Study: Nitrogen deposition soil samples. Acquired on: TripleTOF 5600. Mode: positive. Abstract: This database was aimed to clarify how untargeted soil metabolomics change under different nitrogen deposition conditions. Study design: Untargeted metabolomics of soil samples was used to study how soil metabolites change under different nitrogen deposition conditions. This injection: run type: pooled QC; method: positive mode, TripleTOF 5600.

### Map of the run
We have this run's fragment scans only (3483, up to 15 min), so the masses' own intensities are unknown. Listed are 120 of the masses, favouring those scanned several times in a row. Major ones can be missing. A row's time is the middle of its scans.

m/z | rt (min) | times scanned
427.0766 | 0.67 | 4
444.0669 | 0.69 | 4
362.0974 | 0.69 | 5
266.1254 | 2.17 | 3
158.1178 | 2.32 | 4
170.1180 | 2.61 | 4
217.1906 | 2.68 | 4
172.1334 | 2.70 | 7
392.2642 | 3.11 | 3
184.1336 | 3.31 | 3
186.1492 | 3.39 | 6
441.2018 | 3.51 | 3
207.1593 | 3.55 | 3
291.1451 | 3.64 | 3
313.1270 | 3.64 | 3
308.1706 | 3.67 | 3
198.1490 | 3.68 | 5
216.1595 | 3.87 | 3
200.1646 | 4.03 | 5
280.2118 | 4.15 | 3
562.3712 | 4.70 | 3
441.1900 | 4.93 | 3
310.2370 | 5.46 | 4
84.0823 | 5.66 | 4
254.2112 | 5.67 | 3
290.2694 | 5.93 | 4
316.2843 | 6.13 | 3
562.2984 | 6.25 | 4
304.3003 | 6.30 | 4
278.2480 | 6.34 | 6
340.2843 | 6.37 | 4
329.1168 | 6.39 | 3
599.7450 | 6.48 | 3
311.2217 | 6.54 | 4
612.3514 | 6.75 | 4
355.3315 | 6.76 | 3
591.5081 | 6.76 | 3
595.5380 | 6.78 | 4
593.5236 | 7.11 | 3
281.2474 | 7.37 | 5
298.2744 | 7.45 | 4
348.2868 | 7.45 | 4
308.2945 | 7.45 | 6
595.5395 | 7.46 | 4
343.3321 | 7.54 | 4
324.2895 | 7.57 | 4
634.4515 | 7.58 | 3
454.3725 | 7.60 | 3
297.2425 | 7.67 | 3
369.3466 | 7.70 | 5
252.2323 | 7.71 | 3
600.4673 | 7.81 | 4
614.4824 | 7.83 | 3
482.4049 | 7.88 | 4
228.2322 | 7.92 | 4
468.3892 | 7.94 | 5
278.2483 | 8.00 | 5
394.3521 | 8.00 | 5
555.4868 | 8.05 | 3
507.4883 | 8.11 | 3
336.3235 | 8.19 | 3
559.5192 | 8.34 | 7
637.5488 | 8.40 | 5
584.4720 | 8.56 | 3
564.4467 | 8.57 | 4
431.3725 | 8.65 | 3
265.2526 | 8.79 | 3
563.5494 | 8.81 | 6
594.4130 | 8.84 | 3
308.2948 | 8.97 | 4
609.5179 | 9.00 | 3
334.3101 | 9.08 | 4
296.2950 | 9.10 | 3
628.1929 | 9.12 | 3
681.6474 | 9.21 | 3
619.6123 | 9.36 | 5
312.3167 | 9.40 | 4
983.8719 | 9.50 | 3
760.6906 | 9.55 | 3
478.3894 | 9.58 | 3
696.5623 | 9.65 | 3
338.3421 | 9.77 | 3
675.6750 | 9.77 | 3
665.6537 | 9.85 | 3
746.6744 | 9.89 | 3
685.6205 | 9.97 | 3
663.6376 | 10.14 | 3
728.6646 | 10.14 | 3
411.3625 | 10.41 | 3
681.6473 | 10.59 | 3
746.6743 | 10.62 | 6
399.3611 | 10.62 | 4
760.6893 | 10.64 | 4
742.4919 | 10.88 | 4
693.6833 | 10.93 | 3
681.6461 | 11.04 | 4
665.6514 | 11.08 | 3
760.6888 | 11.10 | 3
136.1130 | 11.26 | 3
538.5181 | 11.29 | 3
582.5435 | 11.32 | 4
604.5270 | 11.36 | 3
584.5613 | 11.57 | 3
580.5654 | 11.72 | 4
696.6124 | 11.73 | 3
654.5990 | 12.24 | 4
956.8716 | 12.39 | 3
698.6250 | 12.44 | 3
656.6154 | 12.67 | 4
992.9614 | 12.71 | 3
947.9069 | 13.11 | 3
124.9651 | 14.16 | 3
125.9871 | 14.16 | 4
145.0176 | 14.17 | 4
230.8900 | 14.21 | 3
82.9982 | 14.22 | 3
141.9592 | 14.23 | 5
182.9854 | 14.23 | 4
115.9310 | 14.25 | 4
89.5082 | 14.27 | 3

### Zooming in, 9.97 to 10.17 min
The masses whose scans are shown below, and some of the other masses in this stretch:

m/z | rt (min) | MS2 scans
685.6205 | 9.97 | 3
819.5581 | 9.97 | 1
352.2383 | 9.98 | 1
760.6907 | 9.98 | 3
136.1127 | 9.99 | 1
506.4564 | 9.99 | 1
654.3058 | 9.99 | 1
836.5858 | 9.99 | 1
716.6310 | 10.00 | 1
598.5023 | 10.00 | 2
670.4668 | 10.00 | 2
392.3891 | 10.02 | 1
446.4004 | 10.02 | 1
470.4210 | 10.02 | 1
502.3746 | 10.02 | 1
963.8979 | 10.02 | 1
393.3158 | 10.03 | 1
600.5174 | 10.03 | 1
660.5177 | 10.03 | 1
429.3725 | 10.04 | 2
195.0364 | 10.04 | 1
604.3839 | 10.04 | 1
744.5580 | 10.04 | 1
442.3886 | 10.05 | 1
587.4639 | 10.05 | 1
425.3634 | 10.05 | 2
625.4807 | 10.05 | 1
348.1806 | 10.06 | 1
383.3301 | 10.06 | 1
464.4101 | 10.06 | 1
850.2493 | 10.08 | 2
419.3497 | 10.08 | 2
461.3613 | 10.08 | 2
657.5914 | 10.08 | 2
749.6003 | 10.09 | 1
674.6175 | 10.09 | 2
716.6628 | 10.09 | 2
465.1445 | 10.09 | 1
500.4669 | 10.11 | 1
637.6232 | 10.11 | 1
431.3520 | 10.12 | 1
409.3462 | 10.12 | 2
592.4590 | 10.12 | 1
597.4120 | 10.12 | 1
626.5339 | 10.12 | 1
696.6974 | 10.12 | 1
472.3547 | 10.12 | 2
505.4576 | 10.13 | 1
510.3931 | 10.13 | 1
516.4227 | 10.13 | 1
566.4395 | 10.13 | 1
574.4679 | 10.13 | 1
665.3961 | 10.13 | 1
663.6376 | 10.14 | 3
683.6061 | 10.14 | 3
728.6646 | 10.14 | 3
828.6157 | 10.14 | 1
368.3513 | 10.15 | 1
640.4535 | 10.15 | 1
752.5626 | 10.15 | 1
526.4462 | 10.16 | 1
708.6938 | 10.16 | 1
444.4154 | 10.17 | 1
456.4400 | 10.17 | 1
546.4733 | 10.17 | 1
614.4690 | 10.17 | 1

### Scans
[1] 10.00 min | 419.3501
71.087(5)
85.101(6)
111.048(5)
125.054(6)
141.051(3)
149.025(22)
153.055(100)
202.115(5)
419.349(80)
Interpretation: C27H47O3+; most likely C27H46O3 as [M+H]+. No structure assigned. (p = 0.85).
Possible structures for C27H46O3 [M+H]+ (probability):
- CCCCCCCCCCCCCCCCCCCCC1=CC(=O)C=C(OC)C1=O (in silico) (8%)
- COc1c(O)cc(O)cc1CCC(C)CCCC(C)CCCC(C)CCC=C(C)C (4%)
- none of these (88%)
Peaks:
- m/z 71.087 C5H11+
- m/z 85.101 C6H13+
- m/z 153.055 C8H9O3+
- m/z 419.349 C27H47O3+ (precursor)

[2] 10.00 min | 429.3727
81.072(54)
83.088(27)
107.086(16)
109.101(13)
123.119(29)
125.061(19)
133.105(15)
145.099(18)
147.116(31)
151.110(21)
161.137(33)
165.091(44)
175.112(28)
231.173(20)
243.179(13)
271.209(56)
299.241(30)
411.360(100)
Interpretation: Losses from the precursor: H2O to 411.360. Fragments with one fitting formula: 123.119 C9H15+. No formula scored well. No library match.

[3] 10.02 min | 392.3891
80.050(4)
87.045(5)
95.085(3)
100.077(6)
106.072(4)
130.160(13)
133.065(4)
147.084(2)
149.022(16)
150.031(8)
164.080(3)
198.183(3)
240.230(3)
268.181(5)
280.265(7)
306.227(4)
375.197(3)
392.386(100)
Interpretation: Fragments with one fitting formula: 130.160 C8H20N+, 87.045 C4H7O2+. No formula scored well. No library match.

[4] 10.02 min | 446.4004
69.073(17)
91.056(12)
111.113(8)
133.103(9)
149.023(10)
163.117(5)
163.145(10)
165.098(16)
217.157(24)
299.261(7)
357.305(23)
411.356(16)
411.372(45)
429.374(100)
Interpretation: Tentative composition C29H52NO2+. (p = 0.79).
Peaks:
- m/z 91.056 C7H7+
- m/z 133.103 C10H13+
- m/z 217.157 C15H21O+
- m/z 429.374 C29H49O2+ (loss of NH3)

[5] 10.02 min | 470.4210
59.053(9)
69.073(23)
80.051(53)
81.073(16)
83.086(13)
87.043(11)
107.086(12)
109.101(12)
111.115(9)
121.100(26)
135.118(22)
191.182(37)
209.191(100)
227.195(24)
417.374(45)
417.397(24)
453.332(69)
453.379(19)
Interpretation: Ion formula C28H56NO4+; adduct and structure open. This scan alone may not settle the call. (p = 0.95).
Peaks:
- m/z 83.086 C6H11+
- m/z 87.043 C4H7O2+
- m/z 107.086 C8H11+
- m/z 109.101 C8H13+
- m/z 111.115 C8H15+
- m/z 121.100 C9H13+
- m/z 135.118 C10H15+
- m/z 209.191 C14H25O+
- m/z 417.374 C28H49O2+ (loss of 2 H2O + NH3)
- m/z 417.397 C25H53O4+ (loss of C3H3N)

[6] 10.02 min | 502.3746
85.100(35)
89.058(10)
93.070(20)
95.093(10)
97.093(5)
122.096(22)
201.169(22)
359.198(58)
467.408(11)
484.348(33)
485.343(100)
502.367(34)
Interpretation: Fragments with one fitting formula: 89.058 C4H9O2+, 85.100 C6H13+. No formula scored well. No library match.

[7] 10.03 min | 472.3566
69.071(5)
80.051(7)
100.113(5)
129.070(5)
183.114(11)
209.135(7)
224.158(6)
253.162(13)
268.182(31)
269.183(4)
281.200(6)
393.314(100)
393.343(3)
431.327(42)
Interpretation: Fragments with one fitting formula: 100.113 C6H14N+, 80.051 C5H6N+. No formula scored well. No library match.

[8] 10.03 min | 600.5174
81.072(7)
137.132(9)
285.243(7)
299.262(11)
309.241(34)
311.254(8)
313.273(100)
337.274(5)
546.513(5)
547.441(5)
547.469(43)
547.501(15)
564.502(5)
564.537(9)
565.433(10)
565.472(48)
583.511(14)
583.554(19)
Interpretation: Tentative composition C35H70NO6+. (p = 0.51).
Peaks:
- m/z 81.072 C6H9+
- m/z 137.132 C10H17+
- m/z 285.243 C17H33O3+
- m/z 309.241 C19H33O3+
- m/z 313.273 C19H37O3+
- m/z 546.513 C32H68NO5+ (loss of C3H2O)
- m/z 547.469 C35H63O4+ (loss of 2 H2O + NH3)
- m/z 547.501 C32H67O6+ (loss of C3H3N)
- m/z 564.502 C35H66NO4+ (loss of 2 H2O)

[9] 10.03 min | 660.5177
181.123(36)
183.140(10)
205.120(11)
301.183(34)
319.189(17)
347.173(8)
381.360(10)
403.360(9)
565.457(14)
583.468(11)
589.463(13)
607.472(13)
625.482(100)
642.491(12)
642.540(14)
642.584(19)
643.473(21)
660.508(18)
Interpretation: Tentative composition C40H70NO6+. (p = 0.61).
Peaks:
- m/z 181.123 C11H17O2+
- m/z 183.140 C11H19O2+
- m/z 301.183 C19H25O3+
- m/z 319.189 C19H27O4+
- m/z 403.360 C27H47O2+
- m/z 565.457 C38H61O3+
- m/z 583.468 C38H63O4+ (loss of C2H7NO2)
- m/z 589.463 C40H61O3+
- m/z 607.472 C40H63O4+ (loss of 2 H2O + NH3)
- m/z 625.482 C40H65O5+ (loss of H2O + NH3)

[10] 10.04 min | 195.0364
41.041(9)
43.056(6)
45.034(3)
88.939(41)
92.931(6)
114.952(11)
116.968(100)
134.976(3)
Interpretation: Likely inorganic or metal-containing ion. (p = 0.80)

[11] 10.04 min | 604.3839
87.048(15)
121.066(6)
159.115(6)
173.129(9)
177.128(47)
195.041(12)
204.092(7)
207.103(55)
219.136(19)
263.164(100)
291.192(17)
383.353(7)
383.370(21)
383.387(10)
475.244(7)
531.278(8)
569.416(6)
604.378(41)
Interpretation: Likely Cc1cc(CCC(=O)OCCOCCOCCOC(=O)CCc2cc(C)c(O)c(C(C)(C)C)c2)cc(C(C)(C)C)c1O or a close isomer (C34H50O8, [M+NH4]+). (p = 0.90). Class: Benzene and substituted derivatives.
Possible structures for C34H50O8 [M+NH4]+ (probability):
- Cc1cc(CCC(=O)OCCOCCOCCOC(=O)CCc2cc(C)c(O)c(C(C)(C)C)c2)cc(C(C)(C)C)c1O (38%)
- Cc1cc(O)c(C(C)(C)C)cc1CCC(=O)OCCOCCOCCOC(=O)CCc1cc(C(C)(C)C)c(O)cc1C (5%)
- none of these (57%)
Peaks:
- m/z 121.066 C8H9O+
- m/z 159.115 C12H15+
- m/z 177.128 C12H17O+
- m/z 207.103 C12H15O3+
- m/z 219.136 C14H19O2+
- m/z 263.164 C16H23O3+
- m/z 383.353 C24H47O3+
- m/z 383.370 C28H47+

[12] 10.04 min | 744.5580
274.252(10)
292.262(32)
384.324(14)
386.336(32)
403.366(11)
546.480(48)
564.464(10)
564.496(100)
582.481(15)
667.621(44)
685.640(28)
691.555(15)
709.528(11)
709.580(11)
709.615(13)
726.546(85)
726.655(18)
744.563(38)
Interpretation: Tentative composition C41H78NO10+. (p = 0.58).
Peaks:
- m/z 274.252 C19H32N+
- m/z 292.262 C19H34NO+
- m/z 564.464 C34H62NO5+ (loss of C7H16O5)
- m/z 564.496 C35H66NO4+ (loss of C6H12O6)
- m/z 582.481 C34H64NO6+ (loss of C7H14O4)
- m/z 709.528 C41H73O9+ (loss of H2O + NH3)
- m/z 726.546 C41H76NO9+ (loss of H2O)
- m/z 744.563 C41H78NO10+ (precursor)

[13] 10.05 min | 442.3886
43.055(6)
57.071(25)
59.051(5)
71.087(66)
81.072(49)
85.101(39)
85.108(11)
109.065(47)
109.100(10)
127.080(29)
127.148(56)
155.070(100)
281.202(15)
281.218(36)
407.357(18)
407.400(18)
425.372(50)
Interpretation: Tentatively DINCH, CC(C)CCCCCCOC(=O)C1CCCCC1C(=O)OCCCCCCC(C)C (C26H48O4, [M+NH4]+). (p = 0.62).
Possible structures for C26H48O4 [M+NH4]+ (probability):
- DINCH, CC(C)CCCCCCOC(=O)C1CCCCC1C(=O)OCCCCCCC(C)C (62%)
- bis(3,5,5-trimethylhexyl) cyclohexane-1,2-dicarboxylate, CC(CCOC(=O)C1CCCCC1C(=O)OCCC(C)CC(C)(C)C)CC(C)(C)C (10%)
- dinonyl cyclohexane-1,2-dicarboxylate, CCCCCCCCCOC(=O)C1CCCCC1C(=O)OCCCCCCCCC (5%)
- bis(2,6-dimethylheptyl) cyclohexane-1,2-dicarboxylate, CC(C)CCCC(C)COC(=O)C1CCCCC1C(=O)OCC(C)CCCC(C)C (4%)
- bis(4-methyloctyl) (1R,2S)-cyclohexane-1,2-dicarboxylate, CCCCC(C)CCCOC(=O)C1CCCCC1C(=O)OCCCC(C)CCCC (4%)
- none of these (15%)
Peaks:
- m/z 43.055 C3H7+
- m/z 57.071 C4H9+
- m/z 71.087 C5H11+
- m/z 85.101 C6H13+
- m/z 109.065 C7H9O+
- m/z 109.100 C8H13+
- m/z 127.148 C9H19+
- m/z 155.070 C8H11O3+
- m/z 407.357 C26H47O3+ (loss of H2O + NH3)

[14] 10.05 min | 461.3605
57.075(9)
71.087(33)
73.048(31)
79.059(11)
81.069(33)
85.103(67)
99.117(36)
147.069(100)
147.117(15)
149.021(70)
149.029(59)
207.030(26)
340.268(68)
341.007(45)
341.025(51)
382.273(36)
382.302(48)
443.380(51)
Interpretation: Likely siloxane background ion. This scan alone may not settle the call. (p = 0.93)

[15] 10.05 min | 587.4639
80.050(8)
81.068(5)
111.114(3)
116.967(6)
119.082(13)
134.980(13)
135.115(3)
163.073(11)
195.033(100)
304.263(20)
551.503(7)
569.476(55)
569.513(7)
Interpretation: Tentative composition C35H64NaO5+. Another ion of the same compound would help confirm this.

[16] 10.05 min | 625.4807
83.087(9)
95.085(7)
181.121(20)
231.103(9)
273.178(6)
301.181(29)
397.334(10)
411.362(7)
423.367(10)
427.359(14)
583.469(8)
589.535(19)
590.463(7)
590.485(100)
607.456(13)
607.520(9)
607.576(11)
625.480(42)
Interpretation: Tentative composition C40H65O5+. This scan alone may not settle the call.

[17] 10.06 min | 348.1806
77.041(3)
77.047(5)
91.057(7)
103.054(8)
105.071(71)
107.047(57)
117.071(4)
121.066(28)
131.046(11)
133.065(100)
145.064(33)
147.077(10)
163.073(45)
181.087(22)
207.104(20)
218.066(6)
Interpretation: C19H26NO5+; most likely C19H22O5 as [M+NH4]+. No structure assigned. (p = 0.75).
Possible structures for C19H22O5 [M+NH4]+ (probability):
- OCC(O)COc1ccc(Cc2ccc(OCC3CO3)cc2)cc1 (14%)
- OCC(O)COc1ccccc1Cc1ccccc1OCC1CO1 (6%)
- OCC(O)COc1ccccc1Cc1ccc(OCC2CO2)cc1 (5%)
- none of these (75%)
Peaks:
- m/z 103.054 C8H7+
- m/z 105.071 C8H9+
- m/z 117.071 C9H9+
- m/z 121.066 C8H9O+
- m/z 133.065 C9H9O+
- m/z 145.064 C10H9O+
- m/z 181.087 C10H13O3+ (loss of C9H13NO2)
- m/z 207.104 C12H15O3+ (loss of C7H11NO2)

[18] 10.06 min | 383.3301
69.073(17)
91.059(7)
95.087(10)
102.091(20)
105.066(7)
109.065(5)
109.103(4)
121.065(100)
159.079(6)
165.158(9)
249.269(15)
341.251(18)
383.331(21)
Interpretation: Tentative composition C27H43O+. May be an in-source fragment. (p = 0.87).
Peaks:
- m/z 95.087 C7H11+
- m/z 109.065 C7H9O+
- m/z 121.065 C8H9O+
- m/z 159.079 C11H11O+
- m/z 383.331 C27H43O+ (precursor)

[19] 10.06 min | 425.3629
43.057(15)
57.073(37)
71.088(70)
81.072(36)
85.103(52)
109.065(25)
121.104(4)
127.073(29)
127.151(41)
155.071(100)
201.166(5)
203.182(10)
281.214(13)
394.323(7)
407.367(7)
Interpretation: Elutes with scan 13, and the two masses fit one molecule, C26H48O4, as [M+NH4]+ there and [M+H]+ here. So this ion is probably C26H49O4+.
Possible structures for C26H48O4 [M+H]+ (probability):
- DINCH, CC(C)CCCCCCOC(=O)C1CCCCC1C(=O)OCCCCCCC(C)C (36%)
- CC(C)CCCCCCCCCCCCCCCOC(=O)C1CCCCC1C(=O)O (9%)
- none of these (55%)
Peaks:
- m/z 81.072 C6H9+
- m/z 85.103 C6H13+
- m/z 109.065 C7H9O+
- m/z 155.071 C8H11O3+
- m/z 201.166 C15H21+
- m/z 203.182 C15H23+
- m/z 281.214 C17H29O3+ (loss of C9H20O)

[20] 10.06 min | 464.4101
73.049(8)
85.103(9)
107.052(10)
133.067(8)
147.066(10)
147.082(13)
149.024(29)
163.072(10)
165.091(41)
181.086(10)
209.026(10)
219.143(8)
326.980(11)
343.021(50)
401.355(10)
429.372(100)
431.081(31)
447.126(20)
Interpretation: Tentative composition C29H54NO3+.

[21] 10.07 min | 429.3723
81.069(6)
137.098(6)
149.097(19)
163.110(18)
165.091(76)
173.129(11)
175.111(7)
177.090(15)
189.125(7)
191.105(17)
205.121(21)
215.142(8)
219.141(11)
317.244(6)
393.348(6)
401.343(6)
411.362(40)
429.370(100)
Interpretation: Tentative composition C29H49O2+. (p = 0.82).
Possible structures for C29H48O2 [M+H]+ (probability):
- C=C1C(=O)C(C)=C(C)C2=C1CCC(C)(CCCC(C)CCCC(C)CCCC(C)C)O2 (13%)
- CCC(CCC(C)C1CCC2C3C(=O)C=C4CC(O)CCC4(C)C3CCC12C)C(C)C (12%)
- Stigmastane-3,6-dione, CCC(CCC(C)C1CCC2C3CC(=O)C4CC(=O)CCC4(C)C3CCC12C)C(C)C (8%)
- none of these (67%)
Peaks:
- m/z 81.069 C6H9+
- m/z 137.098 C9H13O+
- m/z 149.097 C10H13O+
- m/z 165.091 C10H13O2+
- m/z 175.111 C12H15O+
- m/z 177.090 C11H13O2+
- m/z 191.105 C12H15O2+
- m/z 205.121 C13H17O2+
- m/z 215.142 C15H19O+
- m/z 219.141 C14H19O2+
- m/z 401.343 C27H45O2+ (loss of C2H4)
- m/z 411.362 C29H47O+ (loss of H2O)
- m/z 429.370 C29H49O2+ (precursor)

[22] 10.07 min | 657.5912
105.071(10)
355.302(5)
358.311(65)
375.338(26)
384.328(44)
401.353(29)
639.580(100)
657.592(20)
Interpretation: C42H77N2O3+; most likely C42H76N2O3 as [M+H]+. No structure assigned. (p = 0.85).
Peaks:
- m/z 105.071 C8H9+
- m/z 355.302 C25H39O+
- m/z 358.311 C24H40NO+
- m/z 375.338 C24H43N2O+
- m/z 384.328 C26H42NO+
- m/z 401.353 C26H45N2O+
- m/z 639.580 C42H75N2O2+ (loss of H2O)
- m/z 657.592 C42H77N2O3+ (precursor)

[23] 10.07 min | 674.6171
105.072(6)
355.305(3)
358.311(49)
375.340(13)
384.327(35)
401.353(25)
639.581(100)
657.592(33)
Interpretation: Comes out with scan 22, and together they fit one molecule, C42H76N2O3, as [M+H]+ there and [M+NH4]+ here. The ion is then C42H80N3O3+.
Peaks:
- m/z 105.072 C8H9+
- m/z 375.340 C24H43N2O+
- m/z 384.327 C21H42N3O3+
- m/z 401.353 C26H45N2O+
- m/z 639.581 C42H75N2O2+ (loss of H2O + NH3)
- m/z 657.592 C42H77N2O3+ (loss of NH3)

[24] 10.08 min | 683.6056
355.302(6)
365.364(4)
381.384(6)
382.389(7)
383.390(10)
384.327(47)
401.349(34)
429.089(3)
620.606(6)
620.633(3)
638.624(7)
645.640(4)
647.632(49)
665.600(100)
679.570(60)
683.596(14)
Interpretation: Losses from the precursor: H2O to 665.600, HCl to 647.632. No formula scored well. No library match.

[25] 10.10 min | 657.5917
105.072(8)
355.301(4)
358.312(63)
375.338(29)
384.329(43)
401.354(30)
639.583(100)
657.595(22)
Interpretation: C42H77N2O3+; most likely C42H76N2O3 as [M+H]+. No structure assigned. (p = 0.85). Class: Fatty Acyls.
Peaks:
- m/z 105.072 C8H9+
- m/z 358.312 C24H40NO+
- m/z 375.338 C24H43N2O+
- m/z 384.329 C26H42NO+
- m/z 401.354 C26H45N2O+
- m/z 639.583 C42H75N2O2+ (loss of H2O)
- m/z 657.595 C42H77N2O3+ (precursor)

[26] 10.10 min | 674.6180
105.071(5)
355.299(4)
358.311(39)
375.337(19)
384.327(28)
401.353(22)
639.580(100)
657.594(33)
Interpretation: Elutes with scan 22, and together they fit one molecule, C42H76N2O3, as [M+H]+ there and [M+NH4]+ here. That would make the ion C42H80N3O3+.
Peaks:
- m/z 105.071 C8H9+
- m/z 375.337 C24H43N2O+
- m/z 384.327 C21H42N3O3+
- m/z 401.353 C26H45N2O+
- m/z 639.580 C42H75N2O2+ (loss of H2O + NH3)
- m/z 657.594 C42H77N2O3+ (loss of NH3)

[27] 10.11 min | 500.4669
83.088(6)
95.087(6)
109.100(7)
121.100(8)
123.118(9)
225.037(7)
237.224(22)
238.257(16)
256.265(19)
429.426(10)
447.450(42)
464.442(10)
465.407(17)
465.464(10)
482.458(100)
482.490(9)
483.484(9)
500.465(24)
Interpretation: Tentative composition C30H62NO4+. (p = 0.59).
Peaks:
- m/z 95.087 C7H11+
- m/z 109.100 C8H13+
- m/z 121.100 C9H13+
- m/z 123.118 C9H15+
- m/z 237.224 C16H29O+
- m/z 256.265 C16H34NO+
- m/z 429.426 C27H57O3+ (loss of C3H5NO)
- m/z 464.442 C30H58NO2+ (loss of 2 H2O)
- m/z 482.458 C30H60NO3+ (loss of H2O)
- m/z 500.465 C30H62NO4+ (precursor)

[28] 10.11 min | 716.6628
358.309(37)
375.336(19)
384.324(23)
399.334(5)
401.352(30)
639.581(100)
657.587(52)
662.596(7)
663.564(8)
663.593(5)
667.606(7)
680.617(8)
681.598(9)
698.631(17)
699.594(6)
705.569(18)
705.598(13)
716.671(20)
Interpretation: Losses from the precursor: C3H9N to 657.587. Candidate ion formulas, none certain: C46H86NO4+ 0.12. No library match.

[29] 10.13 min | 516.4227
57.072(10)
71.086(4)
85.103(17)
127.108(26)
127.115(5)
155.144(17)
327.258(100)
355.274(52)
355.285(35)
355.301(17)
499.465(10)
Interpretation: Ion formula C29H58NO6+; adduct and structure open. (p = 0.96).
Peaks:
- m/z 57.072 C4H9+
- m/z 85.103 C6H13+
- m/z 155.144 C10H19O+
- m/z 327.258 C19H35O4+ (loss of C10H23NO2)
- m/z 355.285 C21H39O4+ (loss of C8H19NO2)

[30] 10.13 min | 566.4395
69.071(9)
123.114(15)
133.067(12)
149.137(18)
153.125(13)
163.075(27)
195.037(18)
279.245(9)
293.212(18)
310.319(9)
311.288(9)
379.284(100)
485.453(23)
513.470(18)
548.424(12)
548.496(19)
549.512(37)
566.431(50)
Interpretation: [M+NH4]+ of TG 30:3, C33H56O6 (rule-based lipid annotation).
Peaks:
- m/z 69.071 C5H9+
- m/z 133.067 C9H9O+
- m/z 163.075 C10H11O2+
- m/z 293.212 C18H29O3+
- m/z 379.284 C23H39O4+ (loss of C10H21NO2)

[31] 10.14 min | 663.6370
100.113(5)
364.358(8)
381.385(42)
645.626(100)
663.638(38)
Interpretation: C42H83N2O3+; most likely C42H82N2O3 as [M+H]+. No structure assigned. (p = 0.76). Class: Fatty Acyls.
Possible structures (probability):
- CCCCCCC(O)CCCCCCCCCCC(=O)NCCCCCCNC(=O)CCCCCCCCCCC(O)CCCCCC as [M+H-H2O]+ (6%)
- CCCCCCCCC=CCCCCCCCC(=O)NCCCCCCNC(=O)CCCCCCCCCCC(O)CCCCCC as [M+H]+ (in silico) (6%)
- none of these (88%)
Peaks:
- m/z 100.113 C6H14N+
- m/z 364.358 C24H46NO+
- m/z 381.385 C24H49N2O+
- m/z 645.626 C42H81N2O2+ (loss of H2O)
- m/z 663.638 C42H83N2O3+ (precursor)

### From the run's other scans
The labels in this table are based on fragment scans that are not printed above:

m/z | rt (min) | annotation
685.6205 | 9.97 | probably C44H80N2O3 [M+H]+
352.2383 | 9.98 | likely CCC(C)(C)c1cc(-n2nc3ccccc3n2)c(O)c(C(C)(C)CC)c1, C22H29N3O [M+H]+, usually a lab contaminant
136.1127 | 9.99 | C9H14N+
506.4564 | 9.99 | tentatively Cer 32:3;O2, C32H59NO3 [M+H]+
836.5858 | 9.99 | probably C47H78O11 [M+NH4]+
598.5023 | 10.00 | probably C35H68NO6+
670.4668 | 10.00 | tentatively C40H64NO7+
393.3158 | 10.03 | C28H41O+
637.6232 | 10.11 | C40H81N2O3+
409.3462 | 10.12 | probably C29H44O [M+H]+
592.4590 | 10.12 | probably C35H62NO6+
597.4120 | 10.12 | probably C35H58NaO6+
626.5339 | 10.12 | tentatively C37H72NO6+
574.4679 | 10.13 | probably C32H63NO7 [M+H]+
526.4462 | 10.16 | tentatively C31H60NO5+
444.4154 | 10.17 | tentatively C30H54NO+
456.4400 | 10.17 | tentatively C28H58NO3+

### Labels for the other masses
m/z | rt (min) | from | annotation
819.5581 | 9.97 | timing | probably [M+H]+ of the molecule that gives 836.5858 (C47H78O11)
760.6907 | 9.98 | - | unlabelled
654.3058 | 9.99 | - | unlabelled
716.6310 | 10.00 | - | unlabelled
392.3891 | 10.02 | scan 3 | unlabelled
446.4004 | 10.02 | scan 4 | tentatively C29H52NO2+
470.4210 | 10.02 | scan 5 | probably C28H56NO4+
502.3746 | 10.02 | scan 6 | unlabelled
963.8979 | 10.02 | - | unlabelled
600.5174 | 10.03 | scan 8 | tentatively C35H70NO6+
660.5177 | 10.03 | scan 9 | tentatively C40H70NO6+
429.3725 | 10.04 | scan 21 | tentatively C29H49O2+
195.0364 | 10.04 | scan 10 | probably an inorganic or metal-containing ion
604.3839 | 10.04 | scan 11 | likely Cc1cc(CCC(=O)OCCOCCOCCOC(=O)CCc2cc(C)c(O)c(C(C)(C)C)c2)cc(C(C)(C)C)c1O or an isomer, C34H50O8 [M+NH4]+, usually a lab contaminant
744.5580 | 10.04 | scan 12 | tentatively C41H78NO10+
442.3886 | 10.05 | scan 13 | tentatively DINCH, C26H48O4 [M+NH4]+, usually a lab contaminant
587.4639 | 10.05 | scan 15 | tentatively C35H64NaO5+
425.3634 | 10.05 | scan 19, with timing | probably [M+H]+ of the molecule that gives 442.3886 (tentatively DINCH), usually a lab contaminant
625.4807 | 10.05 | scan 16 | tentatively C40H65O5+
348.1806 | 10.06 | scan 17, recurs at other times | probably C19H22O5 [M+NH4]+ (perhaps background, or a peak's tail)
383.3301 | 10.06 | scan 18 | tentatively C27H43O+
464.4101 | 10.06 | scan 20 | tentatively C29H54NO3+
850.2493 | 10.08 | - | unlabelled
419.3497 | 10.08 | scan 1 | probably C27H46O3 [M+H]+
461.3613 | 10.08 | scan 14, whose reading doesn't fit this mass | unlabelled
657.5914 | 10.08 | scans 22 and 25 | probably C42H76N2O3 [M+H]+
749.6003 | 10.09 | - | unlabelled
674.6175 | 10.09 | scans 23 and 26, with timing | probably [M+NH4]+ of the molecule that gives 657.5914 (C42H76N2O3)
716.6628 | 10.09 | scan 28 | unlabelled
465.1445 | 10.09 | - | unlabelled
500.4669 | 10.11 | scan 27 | tentatively C30H62NO4+
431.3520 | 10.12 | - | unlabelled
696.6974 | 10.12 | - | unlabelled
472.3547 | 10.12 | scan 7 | unlabelled
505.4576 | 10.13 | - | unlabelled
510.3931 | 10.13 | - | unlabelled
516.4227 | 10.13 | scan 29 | C29H58NO6+
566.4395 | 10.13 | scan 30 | TG 30:3, C33H56O6 [M+NH4]+
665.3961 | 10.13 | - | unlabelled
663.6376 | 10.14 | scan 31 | probably C42H82N2O3 [M+H]+
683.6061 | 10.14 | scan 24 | unlabelled
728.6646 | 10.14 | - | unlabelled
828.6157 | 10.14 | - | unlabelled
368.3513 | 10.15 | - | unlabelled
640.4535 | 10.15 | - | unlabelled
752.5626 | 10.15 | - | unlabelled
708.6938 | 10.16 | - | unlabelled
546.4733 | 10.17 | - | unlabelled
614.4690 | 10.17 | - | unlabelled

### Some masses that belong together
- At 9.99 min, 2 masses probably come from one molecule, C47H78O11: 836.5858 [M+NH4]+ and 819.5581 [M+H]+.
- At 10.05 min, 2 masses probably come from one molecule, tentatively DINCH (C26H48O4), usually a lab contaminant: 442.3886 [M+NH4]+ and 425.3634 [M+H]+.
- At 10.08 min, 2 masses probably come from one molecule, C42H76N2O3: 657.5914 [M+H]+ and 674.6175 [M+NH4]+.